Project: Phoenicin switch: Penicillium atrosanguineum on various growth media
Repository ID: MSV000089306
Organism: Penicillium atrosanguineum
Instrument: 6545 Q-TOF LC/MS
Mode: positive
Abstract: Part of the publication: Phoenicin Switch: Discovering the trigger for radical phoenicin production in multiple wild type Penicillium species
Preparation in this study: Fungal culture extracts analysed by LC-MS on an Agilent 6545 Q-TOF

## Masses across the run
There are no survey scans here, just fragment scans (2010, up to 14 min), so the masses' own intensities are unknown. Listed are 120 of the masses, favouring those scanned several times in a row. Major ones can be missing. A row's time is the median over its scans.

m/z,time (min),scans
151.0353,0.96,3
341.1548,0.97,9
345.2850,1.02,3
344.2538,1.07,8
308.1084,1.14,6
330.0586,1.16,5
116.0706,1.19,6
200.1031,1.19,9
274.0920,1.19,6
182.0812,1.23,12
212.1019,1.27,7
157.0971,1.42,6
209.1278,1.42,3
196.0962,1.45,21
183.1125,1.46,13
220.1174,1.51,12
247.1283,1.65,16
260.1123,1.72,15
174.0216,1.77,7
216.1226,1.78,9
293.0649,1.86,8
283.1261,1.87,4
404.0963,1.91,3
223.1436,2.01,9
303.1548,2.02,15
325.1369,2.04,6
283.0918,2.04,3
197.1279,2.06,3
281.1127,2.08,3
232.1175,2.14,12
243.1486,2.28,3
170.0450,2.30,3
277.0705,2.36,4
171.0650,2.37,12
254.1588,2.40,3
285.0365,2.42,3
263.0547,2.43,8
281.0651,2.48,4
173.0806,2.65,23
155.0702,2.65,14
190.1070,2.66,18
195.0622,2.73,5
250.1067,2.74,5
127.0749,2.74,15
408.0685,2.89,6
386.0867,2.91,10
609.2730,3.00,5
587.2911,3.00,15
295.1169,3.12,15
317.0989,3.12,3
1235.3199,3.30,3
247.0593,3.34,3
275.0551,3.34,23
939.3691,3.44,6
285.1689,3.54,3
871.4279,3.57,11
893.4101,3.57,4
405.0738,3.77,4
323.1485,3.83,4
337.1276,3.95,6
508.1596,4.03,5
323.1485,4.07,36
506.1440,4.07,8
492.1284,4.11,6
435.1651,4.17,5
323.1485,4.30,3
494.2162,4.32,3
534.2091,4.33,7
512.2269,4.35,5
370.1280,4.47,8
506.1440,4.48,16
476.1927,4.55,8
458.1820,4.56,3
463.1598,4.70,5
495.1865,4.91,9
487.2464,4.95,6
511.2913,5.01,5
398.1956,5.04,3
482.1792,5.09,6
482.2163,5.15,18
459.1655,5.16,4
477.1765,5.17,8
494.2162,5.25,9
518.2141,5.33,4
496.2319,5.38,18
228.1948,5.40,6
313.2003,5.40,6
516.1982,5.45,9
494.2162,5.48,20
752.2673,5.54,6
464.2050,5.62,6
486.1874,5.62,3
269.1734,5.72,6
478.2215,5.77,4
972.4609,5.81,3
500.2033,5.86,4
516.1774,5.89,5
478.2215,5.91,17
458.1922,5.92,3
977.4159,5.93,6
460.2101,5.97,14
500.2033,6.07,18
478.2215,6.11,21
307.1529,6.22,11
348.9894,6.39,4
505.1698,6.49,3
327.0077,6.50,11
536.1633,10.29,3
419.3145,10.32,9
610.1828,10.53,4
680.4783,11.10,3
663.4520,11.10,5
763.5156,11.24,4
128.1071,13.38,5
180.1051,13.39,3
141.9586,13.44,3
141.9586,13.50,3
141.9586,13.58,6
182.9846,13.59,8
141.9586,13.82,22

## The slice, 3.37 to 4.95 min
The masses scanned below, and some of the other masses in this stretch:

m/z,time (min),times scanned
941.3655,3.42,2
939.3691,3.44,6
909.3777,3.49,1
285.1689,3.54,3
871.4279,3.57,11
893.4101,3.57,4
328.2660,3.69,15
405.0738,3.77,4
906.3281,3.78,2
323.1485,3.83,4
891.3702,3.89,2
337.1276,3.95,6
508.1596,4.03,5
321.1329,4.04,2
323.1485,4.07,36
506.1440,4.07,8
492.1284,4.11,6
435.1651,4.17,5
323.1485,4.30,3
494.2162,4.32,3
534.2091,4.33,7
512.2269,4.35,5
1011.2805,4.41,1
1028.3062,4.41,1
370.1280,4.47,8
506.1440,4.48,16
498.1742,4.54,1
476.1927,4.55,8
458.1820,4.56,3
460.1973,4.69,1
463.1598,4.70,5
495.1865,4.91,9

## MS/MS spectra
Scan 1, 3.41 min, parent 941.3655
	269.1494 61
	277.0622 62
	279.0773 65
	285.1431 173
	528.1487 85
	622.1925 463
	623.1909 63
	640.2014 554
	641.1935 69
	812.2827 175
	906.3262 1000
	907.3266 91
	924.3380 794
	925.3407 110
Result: Neutral losses: NH3 to 924.3380, H2O + NH3 to 906.3262.

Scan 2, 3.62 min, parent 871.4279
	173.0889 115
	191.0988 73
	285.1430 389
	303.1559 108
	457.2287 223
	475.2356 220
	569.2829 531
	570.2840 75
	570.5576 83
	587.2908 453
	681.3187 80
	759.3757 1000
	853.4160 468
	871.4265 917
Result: Ion C39H63N6O16+, likely [M+H]+ of C39H62N6O16; structure open.
Candidates for C39H62N6O16 [M+H]+, with the chance of each:
CC(=O)NC(CCCN(O)C(=O)C=C(C)CCOC(=O)C(CCCN(O)C(=O)C=C(C)CCOC(=O)C(CCCN(O)C(=O)C=C(C)CCO)NC(C)=O)NC(C)=O)C(=O)O (in silico), p=22%
not listed, p=78%
Fragment ions:
285.1430 C13H21N2O5+
853.4160 C39H61N6O15+ (H2O lost)
871.4265 C39H63N6O16+ (precursor)

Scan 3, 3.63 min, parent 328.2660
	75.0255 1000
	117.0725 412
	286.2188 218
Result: Neutral losses: C3H6 to 286.2188. Tentative formulas, best first: C19H38NOS+, score 0.36.

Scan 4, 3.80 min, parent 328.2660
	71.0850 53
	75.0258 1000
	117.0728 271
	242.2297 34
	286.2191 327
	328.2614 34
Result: C19H38NOS+ fits the precursor's mass; [M+H]+ of C19H37NOS. Structure not assigned.
Fragment ions:
71.0850 C5H11+
75.0258 C3H7S+
117.0728 C6H13S+
286.2191 C16H32NOS+ (C3H6 lost)

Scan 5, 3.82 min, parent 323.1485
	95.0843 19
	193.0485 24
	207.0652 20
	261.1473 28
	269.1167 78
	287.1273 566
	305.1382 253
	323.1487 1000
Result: Ion C17H23O6+, likely [M+H]+ of C17H22O6; structure open.
Fragment ions:
193.0485 C10H9O4+
261.1473 C16H21O3+ (CH2O3 lost)
269.1167 C17H17O3+ (3 H2O lost)
287.1273 C17H19O4+ (2 H2O lost)
305.1382 C17H21O5+ (H2O lost)
323.1487 C17H23O6+ (precursor)

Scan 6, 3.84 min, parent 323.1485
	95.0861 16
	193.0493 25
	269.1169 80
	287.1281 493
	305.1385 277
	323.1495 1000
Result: Ion C17H23O6+, likely [M+H]+ of C17H22O6; structure open.
Fragment ions:
193.0493 C10H9O4+
269.1169 C17H17O3+ (3 H2O lost)
287.1281 C17H19O4+ (2 H2O lost)
305.1385 C17H21O5+ (H2O lost)
323.1495 C17H23O6+ (precursor)

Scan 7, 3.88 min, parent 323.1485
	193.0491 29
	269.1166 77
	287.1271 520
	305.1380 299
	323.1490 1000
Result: Ion C17H23O6+, likely [M+H]+ of C17H22O6; structure open.
Fragment ions:
193.0491 C10H9O4+
269.1166 C17H17O3+ (3 H2O lost)
287.1271 C17H19O4+ (2 H2O lost)
305.1380 C17H21O5+ (H2O lost)
323.1490 C17H23O6+ (precursor)

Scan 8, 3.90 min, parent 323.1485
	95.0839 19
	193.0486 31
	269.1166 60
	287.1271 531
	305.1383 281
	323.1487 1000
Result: Ion C17H23O6+, likely [M+H]+ of C17H22O6; structure open.
Fragment ions:
193.0486 C10H9O4+
269.1166 C17H17O3+ (3 H2O lost)
287.1271 C17H19O4+ (2 H2O lost)
305.1383 C17H21O5+ (H2O lost)
323.1487 C17H23O6+ (precursor)

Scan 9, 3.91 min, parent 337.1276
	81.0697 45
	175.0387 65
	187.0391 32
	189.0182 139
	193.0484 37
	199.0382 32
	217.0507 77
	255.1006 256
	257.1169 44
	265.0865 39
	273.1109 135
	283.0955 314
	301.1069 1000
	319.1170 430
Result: Ion C17H21O7+, likely [M+H]+ of C17H20O7; structure open.
Fragment ions:
81.0697 C6H9+
175.0387 C10H7O3+
217.0507 C12H9O4+
255.1006 C16H15O3+
257.1169 C16H17O3+ (CH4O4 lost)
273.1109 C16H17O4+ (CH2O2 + H2O lost)
283.0955 C17H15O4+ (3 H2O lost)
301.1069 C17H17O5+ (2 H2O lost)
319.1170 C17H19O6+ (H2O lost)

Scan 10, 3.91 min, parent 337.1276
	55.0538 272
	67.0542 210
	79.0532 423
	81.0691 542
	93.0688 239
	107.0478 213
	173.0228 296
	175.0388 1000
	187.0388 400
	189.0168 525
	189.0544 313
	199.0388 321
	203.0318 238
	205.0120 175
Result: Ion C17H21O7+, likely [M+H]+ of C17H20O7; structure open.
Fragment ions:
55.0538 C4H7+
67.0542 C5H7+
79.0532 C6H7+
81.0691 C6H9+
93.0688 C7H9+
175.0388 C10H7O3+
187.0388 C11H7O3+
189.0544 C11H9O3+

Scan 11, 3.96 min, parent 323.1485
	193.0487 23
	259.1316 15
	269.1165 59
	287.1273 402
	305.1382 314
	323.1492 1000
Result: Ion C17H23O6+, likely [M+H]+ of C17H22O6; structure open.
Fragment ions:
193.0487 C10H9O4+
269.1165 C17H17O3+ (3 H2O lost)
287.1273 C17H19O4+ (2 H2O lost)
305.1382 C17H21O5+ (H2O lost)
323.1492 C17H23O6+ (precursor)

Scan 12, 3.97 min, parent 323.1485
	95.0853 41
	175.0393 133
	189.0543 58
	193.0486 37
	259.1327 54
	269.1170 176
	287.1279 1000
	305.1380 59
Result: Ion C17H23O6+, likely [M+H]+ of C17H22O6; structure open.
Fragment ions:
95.0853 C7H11+
175.0393 C10H7O3+
189.0543 C11H9O3+
259.1327 C16H19O3+ (CH2O2 + H2O lost)
269.1170 C17H17O3+ (3 H2O lost)
287.1279 C17H19O4+ (2 H2O lost)
305.1380 C17H21O5+ (H2O lost)

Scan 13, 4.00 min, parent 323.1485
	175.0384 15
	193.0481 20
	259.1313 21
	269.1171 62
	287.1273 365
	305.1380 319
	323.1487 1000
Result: Ion C17H23O6+, likely [M+H]+ of C17H22O6; structure open.
Fragment ions:
175.0384 C10H7O3+
193.0481 C10H9O4+
259.1313 C16H19O3+ (CH2O2 + H2O lost)
269.1171 C17H17O3+ (3 H2O lost)
287.1273 C17H19O4+ (2 H2O lost)
305.1380 C17H21O5+ (H2O lost)
323.1487 C17H23O6+ (precursor)

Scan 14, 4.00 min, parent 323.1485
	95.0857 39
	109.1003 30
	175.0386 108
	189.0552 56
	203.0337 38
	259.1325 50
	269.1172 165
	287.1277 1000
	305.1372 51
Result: Ion C17H23O6+, likely [M+H]+ of C17H22O6; structure open.
Fragment ions:
175.0386 C10H7O3+
189.0552 C11H9O3+
259.1325 C16H19O3+ (CH2O2 + H2O lost)
269.1172 C17H17O3+ (3 H2O lost)
287.1277 C17H19O4+ (2 H2O lost)
305.1372 C17H21O5+ (H2O lost)

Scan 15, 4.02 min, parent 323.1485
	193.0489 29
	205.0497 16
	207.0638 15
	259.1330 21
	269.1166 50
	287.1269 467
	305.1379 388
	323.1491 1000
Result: Ion C17H23O6+, likely [M+H]+ of C17H22O6; structure open.
Fragment ions:
193.0489 C10H9O4+
259.1330 C16H19O3+ (CH2O2 + H2O lost)
269.1166 C17H17O3+ (3 H2O lost)
287.1269 C17H19O4+ (2 H2O lost)
305.1379 C17H21O5+ (H2O lost)
323.1491 C17H23O6+ (precursor)

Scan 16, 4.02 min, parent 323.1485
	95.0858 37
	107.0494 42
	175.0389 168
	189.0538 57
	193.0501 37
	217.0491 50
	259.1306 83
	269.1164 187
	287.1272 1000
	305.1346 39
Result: Ion C17H23O6+, likely [M+H]+ of C17H22O6; structure open.
Fragment ions:
107.0494 C7H7O+
175.0389 C10H7O3+
189.0538 C11H9O3+
269.1164 C17H17O3+ (3 H2O lost)
287.1272 C17H19O4+ (2 H2O lost)

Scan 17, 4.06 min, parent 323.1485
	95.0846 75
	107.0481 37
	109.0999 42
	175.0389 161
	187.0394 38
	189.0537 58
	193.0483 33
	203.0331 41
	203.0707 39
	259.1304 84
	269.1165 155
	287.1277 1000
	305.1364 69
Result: Ion C17H23O6+, likely [M+H]+ of C17H22O6; structure open.
Fragment ions:
95.0846 C7H11+
109.0999 C8H13+
175.0389 C10H7O3+
189.0537 C11H9O3+
269.1165 C17H17O3+ (3 H2O lost)
287.1277 C17H19O4+ (2 H2O lost)
305.1364 C17H21O5+ (H2O lost)

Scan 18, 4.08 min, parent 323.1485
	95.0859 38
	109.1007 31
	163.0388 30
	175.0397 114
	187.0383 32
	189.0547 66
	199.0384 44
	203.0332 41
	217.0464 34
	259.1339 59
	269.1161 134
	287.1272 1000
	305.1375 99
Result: Ion C17H23O6+, likely [M+H]+ of C17H22O6; structure open.
Fragment ions:
175.0397 C10H7O3+
189.0547 C11H9O3+
259.1339 C16H19O3+ (CH2O2 + H2O lost)
269.1161 C17H17O3+ (3 H2O lost)
287.1272 C17H19O4+ (2 H2O lost)
305.1375 C17H21O5+ (H2O lost)

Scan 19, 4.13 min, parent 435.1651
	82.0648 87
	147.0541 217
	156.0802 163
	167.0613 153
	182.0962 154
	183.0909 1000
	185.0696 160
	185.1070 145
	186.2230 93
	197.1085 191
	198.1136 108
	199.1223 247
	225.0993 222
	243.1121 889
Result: [M+H]+ of Tryptoquivaline Q (C23H22N4O5); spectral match. C(=O)(O)C(CC1(O)c2ccccc2N2C(=O)C(C)(C)NC21)n1cnc2ccccc2c1=O.
Fragment ions:
82.0648 C5H8N+
147.0541 C8H7N2O+ (*n1cnc2ccccc2c1=O)
156.0802 C11H10N+
182.0962 C13H12N+
183.0909 C12H11N2+
185.0696 C11H9N2O+
185.1070 C12H13N2+
198.1136 C13H14N2+•
199.1223 C13H15N2+
243.1121 C14H15N2O2+

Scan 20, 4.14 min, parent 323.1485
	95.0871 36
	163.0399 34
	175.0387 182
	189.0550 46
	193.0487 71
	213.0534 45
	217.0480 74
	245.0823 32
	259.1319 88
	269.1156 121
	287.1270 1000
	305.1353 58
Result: Ion C17H23O6+, likely [M+H]+ of C17H22O6; structure open.
Fragment ions:
175.0387 C10H7O3+
189.0550 C11H9O3+
193.0487 C10H9O4+
259.1319 C16H19O3+ (CH2O2 + H2O lost)
269.1156 C17H17O3+ (3 H2O lost)
287.1270 C17H19O4+ (2 H2O lost)

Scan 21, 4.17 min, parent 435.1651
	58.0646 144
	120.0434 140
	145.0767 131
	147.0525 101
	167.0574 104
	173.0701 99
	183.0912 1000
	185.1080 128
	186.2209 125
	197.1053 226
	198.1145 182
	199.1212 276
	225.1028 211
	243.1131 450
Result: C23H22N4O5, [M+H]+: Tryptoquivaline Q or an isomer (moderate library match). CC1(C)NC2N(C1=O)c1ccccc1C2(O)CC(C(=O)O)n1cnc2ccccc2c1=O.
Fragment ions:
58.0646 C3H8N+
120.0434 C7H6NO+
145.0767 C9H9N2+
167.0574 C8H9NO3+•
173.0701 C10H9N2O+
183.0912 C12H11N2+
185.1080 C12H13N2+
197.1053 C10H15NO3+•
198.1145 C13H14N2+•
225.1028 C14H13N2O+
243.1131 C14H15N2O2+

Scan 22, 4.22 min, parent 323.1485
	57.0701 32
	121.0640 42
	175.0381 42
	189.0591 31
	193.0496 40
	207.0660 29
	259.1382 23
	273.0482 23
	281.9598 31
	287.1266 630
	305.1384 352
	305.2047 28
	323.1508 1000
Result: Ion C17H23O6+, likely [M+H]+ of C17H22O6; structure open.
Fragment ions:
57.0701 C4H9+
121.0640 C8H9O+
175.0381 C10H7O3+
193.0496 C10H9O4+
207.0660 C11H11O4+
287.1266 C17H19O4+ (2 H2O lost)
305.1384 C17H21O5+ (H2O lost)
323.1508 C17H23O6+ (precursor)

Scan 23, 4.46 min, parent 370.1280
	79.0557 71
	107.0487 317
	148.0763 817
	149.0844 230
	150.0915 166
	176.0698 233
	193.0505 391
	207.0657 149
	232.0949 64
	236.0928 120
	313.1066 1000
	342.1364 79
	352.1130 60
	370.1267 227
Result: The ion is C20H20NO6+.
Fragment ions:
107.0487 C7H7O+
148.0763 C9H10NO+
149.0844 C9H11NO+•
150.0915 C9H12NO+
176.0698 C10H10NO2+
193.0505 C10H9O4+
207.0657 C11H11O4+
232.0949 C13H14NO3+
236.0928 C12H14NO4+
313.1066 C18H17O5+ (C2H3NO lost)
370.1267 C20H20NO6+ (precursor)

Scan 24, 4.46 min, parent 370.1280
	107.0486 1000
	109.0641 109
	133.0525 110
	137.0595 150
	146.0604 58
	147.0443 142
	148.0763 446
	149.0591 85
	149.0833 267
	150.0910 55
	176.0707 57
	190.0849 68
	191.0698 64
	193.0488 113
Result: Ion C20H20NO6+, likely [M+H]+ of C20H19NO6; structure open.
Fragment ions:
107.0486 C7H7O+
109.0641 C7H9O+
133.0525 C8H7NO+•
137.0595 C8H9O2+
146.0604 C9H8NO+
147.0443 C9H7O2+
148.0763 C9H10NO+
149.0591 C9H9O2+
149.0833 C9H11NO+•
150.0910 C9H12NO+
176.0707 C10H10NO2+
190.0849 C11H12NO2+
191.0698 C11H11O3+
193.0488 C10H9O4+

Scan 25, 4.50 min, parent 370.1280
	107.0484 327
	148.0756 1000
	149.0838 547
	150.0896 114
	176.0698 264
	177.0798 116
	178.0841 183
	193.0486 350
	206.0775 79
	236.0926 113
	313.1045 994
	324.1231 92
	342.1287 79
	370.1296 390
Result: The ion is C20H20NO6+.
Fragment ions:
107.0484 C7H7O+
148.0756 C9H10NO+
149.0838 C9H11NO+•
176.0698 C10H10NO2+
193.0486 C10H9O4+
236.0926 C12H14NO4+
313.1045 C18H17O5+ (C2H3NO lost)
324.1231 C19H18NO4+ (CH2O2 lost)
370.1296 C20H20NO6+ (precursor)

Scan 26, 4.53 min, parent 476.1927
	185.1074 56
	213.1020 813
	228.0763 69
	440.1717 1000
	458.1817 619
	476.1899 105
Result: Ion C25H26N5O5+, likely [M+H]+ of C25H25N5O5; structure open. Class: Diazanaphthalenes.
Candidates for C25H25N5O5 [M+H]+, with the chance of each:
CC1(C)NC2N(C1=O)c1ccccc1C2(O)CC1C(=O)NC(C)(O)c2nc3ccccc3c(=O)n21 (in silico), p=19%
not listed, p=81%
Fragment ions:
185.1074 C12H13N2+
213.1020 C13H13N2O+
228.0763 C12H10N3O2+
440.1717 C25H22N5O3+ (2 H2O lost)
458.1817 C25H24N5O4+ (H2O lost)
476.1899 C25H26N5O5+ (precursor)

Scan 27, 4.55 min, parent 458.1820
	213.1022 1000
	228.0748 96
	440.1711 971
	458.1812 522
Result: Appears at about the same time as scan 26, and the two masses fit one molecule, C25H25N5O5, as [M+H]+ there and [M+H-H2O]+ here. That would make the ion C25H24N5O4+.
Fragment ions:
213.1022 C13H13N2O+
228.0748 C12H10N3O2+
440.1711 C25H22N5O3+ (H2O lost)
458.1812 C25H24N5O4+ (precursor)

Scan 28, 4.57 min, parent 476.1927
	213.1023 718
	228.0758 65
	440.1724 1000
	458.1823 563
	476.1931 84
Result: Ion C25H26N5O5+, likely [M+H]+ of C25H25N5O5; structure open.
Candidates for C25H25N5O5 [M+H]+, with the chance of each:
CC1(C)NC2N(C1=O)c1ccccc1C2(O)CC1C(=O)NC(C)(O)c2nc3ccccc3c(=O)n21 (in silico), p=19%
not listed, p=81%
Fragment ions:
213.1023 C13H13N2O+
228.0758 C12H10N3O2+
440.1724 C25H22N5O3+ (2 H2O lost)
458.1823 C25H24N5O4+ (H2O lost)
476.1931 C25H26N5O5+ (precursor)

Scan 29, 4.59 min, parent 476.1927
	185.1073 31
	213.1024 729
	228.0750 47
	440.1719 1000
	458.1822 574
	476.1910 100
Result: Ion C25H26N5O5+, likely [M+H]+ of C25H25N5O5; structure open.
Candidates for C25H25N5O5 [M+H]+, with the chance of each:
CC1(C)NC2N(C1=O)c1ccccc1C2(O)CC1C(=O)NC(C)(O)c2nc3ccccc3c(=O)n21 (in silico), p=19%
not listed, p=81%
Fragment ions:
213.1024 C13H13N2O+
228.0750 C12H10N3O2+
440.1719 C25H22N5O3+ (2 H2O lost)
458.1822 C25H24N5O4+ (H2O lost)
476.1910 C25H26N5O5+ (precursor)

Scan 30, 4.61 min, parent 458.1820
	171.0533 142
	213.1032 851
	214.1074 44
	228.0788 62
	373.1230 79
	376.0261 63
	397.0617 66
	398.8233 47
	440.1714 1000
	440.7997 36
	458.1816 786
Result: Appears at about the same time as scan 26, and the two masses fit one molecule, C25H25N5O5, as [M+H]+ there and [M+H-H2O]+ here. That would make the ion C25H24N5O4+.
Fragment ions:
213.1032 C13H13N2O+
440.1714 C25H22N5O3+ (H2O lost)
458.1816 C25H24N5O4+ (precursor)

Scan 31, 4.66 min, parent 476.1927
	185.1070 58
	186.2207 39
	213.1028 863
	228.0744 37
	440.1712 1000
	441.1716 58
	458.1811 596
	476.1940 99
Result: Ion C25H26N5O5+, likely [M+H]+ of C25H25N5O5; structure open.
Candidates for C25H25N5O5 [M+H]+, with the chance of each:
CC1(C)NC2N(C1=O)c1ccccc1C2(O)CC1C(=O)NC(C)(O)c2nc3ccccc3c(=O)n21 (in silico), p=19%
not listed, p=81%
Fragment ions:
185.1070 C12H13N2+
213.1028 C13H13N2O+
440.1712 C25H22N5O3+ (2 H2O lost)
458.1811 C25H24N5O4+ (H2O lost)
476.1940 C25H26N5O5+ (precursor)

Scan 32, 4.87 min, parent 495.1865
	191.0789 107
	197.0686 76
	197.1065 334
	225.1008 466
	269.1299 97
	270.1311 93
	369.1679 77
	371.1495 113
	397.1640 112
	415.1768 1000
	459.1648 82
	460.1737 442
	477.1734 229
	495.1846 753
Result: Ion C25H27N4O7+, likely [M+H]+ of C25H26N4O7; structure open.
Fragment ions:
197.1065 C13H13N2+
225.1008 C14H13N2O+
269.1299 C16H17N2O2+
459.1648 C25H23N4O5+ (2 H2O lost)
460.1737 C25H24N4O5+•
477.1734 C25H25N4O6+ (H2O lost)
495.1846 C25H27N4O7+ (precursor)

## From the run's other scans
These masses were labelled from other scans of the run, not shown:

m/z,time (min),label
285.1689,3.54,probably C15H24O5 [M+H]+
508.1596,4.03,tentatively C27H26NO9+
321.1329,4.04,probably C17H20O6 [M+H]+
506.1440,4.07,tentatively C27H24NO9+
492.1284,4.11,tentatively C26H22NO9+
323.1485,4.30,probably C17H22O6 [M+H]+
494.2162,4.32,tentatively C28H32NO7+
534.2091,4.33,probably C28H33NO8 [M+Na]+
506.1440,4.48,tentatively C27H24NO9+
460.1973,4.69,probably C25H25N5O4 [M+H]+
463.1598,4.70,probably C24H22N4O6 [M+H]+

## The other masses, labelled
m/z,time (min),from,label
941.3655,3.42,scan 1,unassigned
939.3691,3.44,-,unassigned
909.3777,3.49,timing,probably [M+K]+ of the molecule that gives 871.4279 (C39H62N6O16)
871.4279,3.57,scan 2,probably C39H62N6O16 [M+H]+
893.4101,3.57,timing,probably [M+Na]+ of the molecule that gives 871.4279 (C39H62N6O16)
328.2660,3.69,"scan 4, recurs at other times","probably C19H37NOS [M+H]+ (perhaps background, or a peak's tail)"
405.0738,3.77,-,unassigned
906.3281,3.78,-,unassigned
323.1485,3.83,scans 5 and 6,probably C17H22O6 [M+H]+
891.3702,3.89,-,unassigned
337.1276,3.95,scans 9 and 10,probably C17H20O7 [M+H]+
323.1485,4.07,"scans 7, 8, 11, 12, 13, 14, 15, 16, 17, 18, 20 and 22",probably C17H22O6 [M+H]+
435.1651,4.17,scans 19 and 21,"putatively Tryptoquivaline Q, C23H22N4O5 [M+H]+"
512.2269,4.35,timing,probably [M+H]+ of the molecule that gives 534.2091 (C28H33NO8)
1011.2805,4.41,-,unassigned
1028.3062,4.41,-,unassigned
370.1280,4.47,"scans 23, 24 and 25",probably C20H19NO6 [M+H]+
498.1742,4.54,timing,probably [M+Na]+ of the molecule that gives 476.1927 (C25H25N5O5)
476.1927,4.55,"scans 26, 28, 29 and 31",probably C25H25N5O5 [M+H]+
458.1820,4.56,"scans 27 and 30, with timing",probably [M+H-H2O]+ of the molecule that gives 476.1927 (C25H25N5O5)
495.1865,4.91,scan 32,probably C25H26N4O7 [M+H]+

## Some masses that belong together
- At 3.57 min, 3 masses probably come from one molecule, C39H62N6O16: 871.4279 [M+H]+, 893.4101 [M+Na]+ and 909.3777 [M+K]+.
- At 4.33 min, 2 masses probably come from one molecule, C28H33NO8: 534.2091 [M+Na]+ and 512.2269 [M+H]+.
- At 4.55 min, 3 masses probably come from one molecule, C25H25N5O5: 476.1927 [M+H]+, 498.1742 [M+Na]+ and 458.1820 [M+H-H2O]+.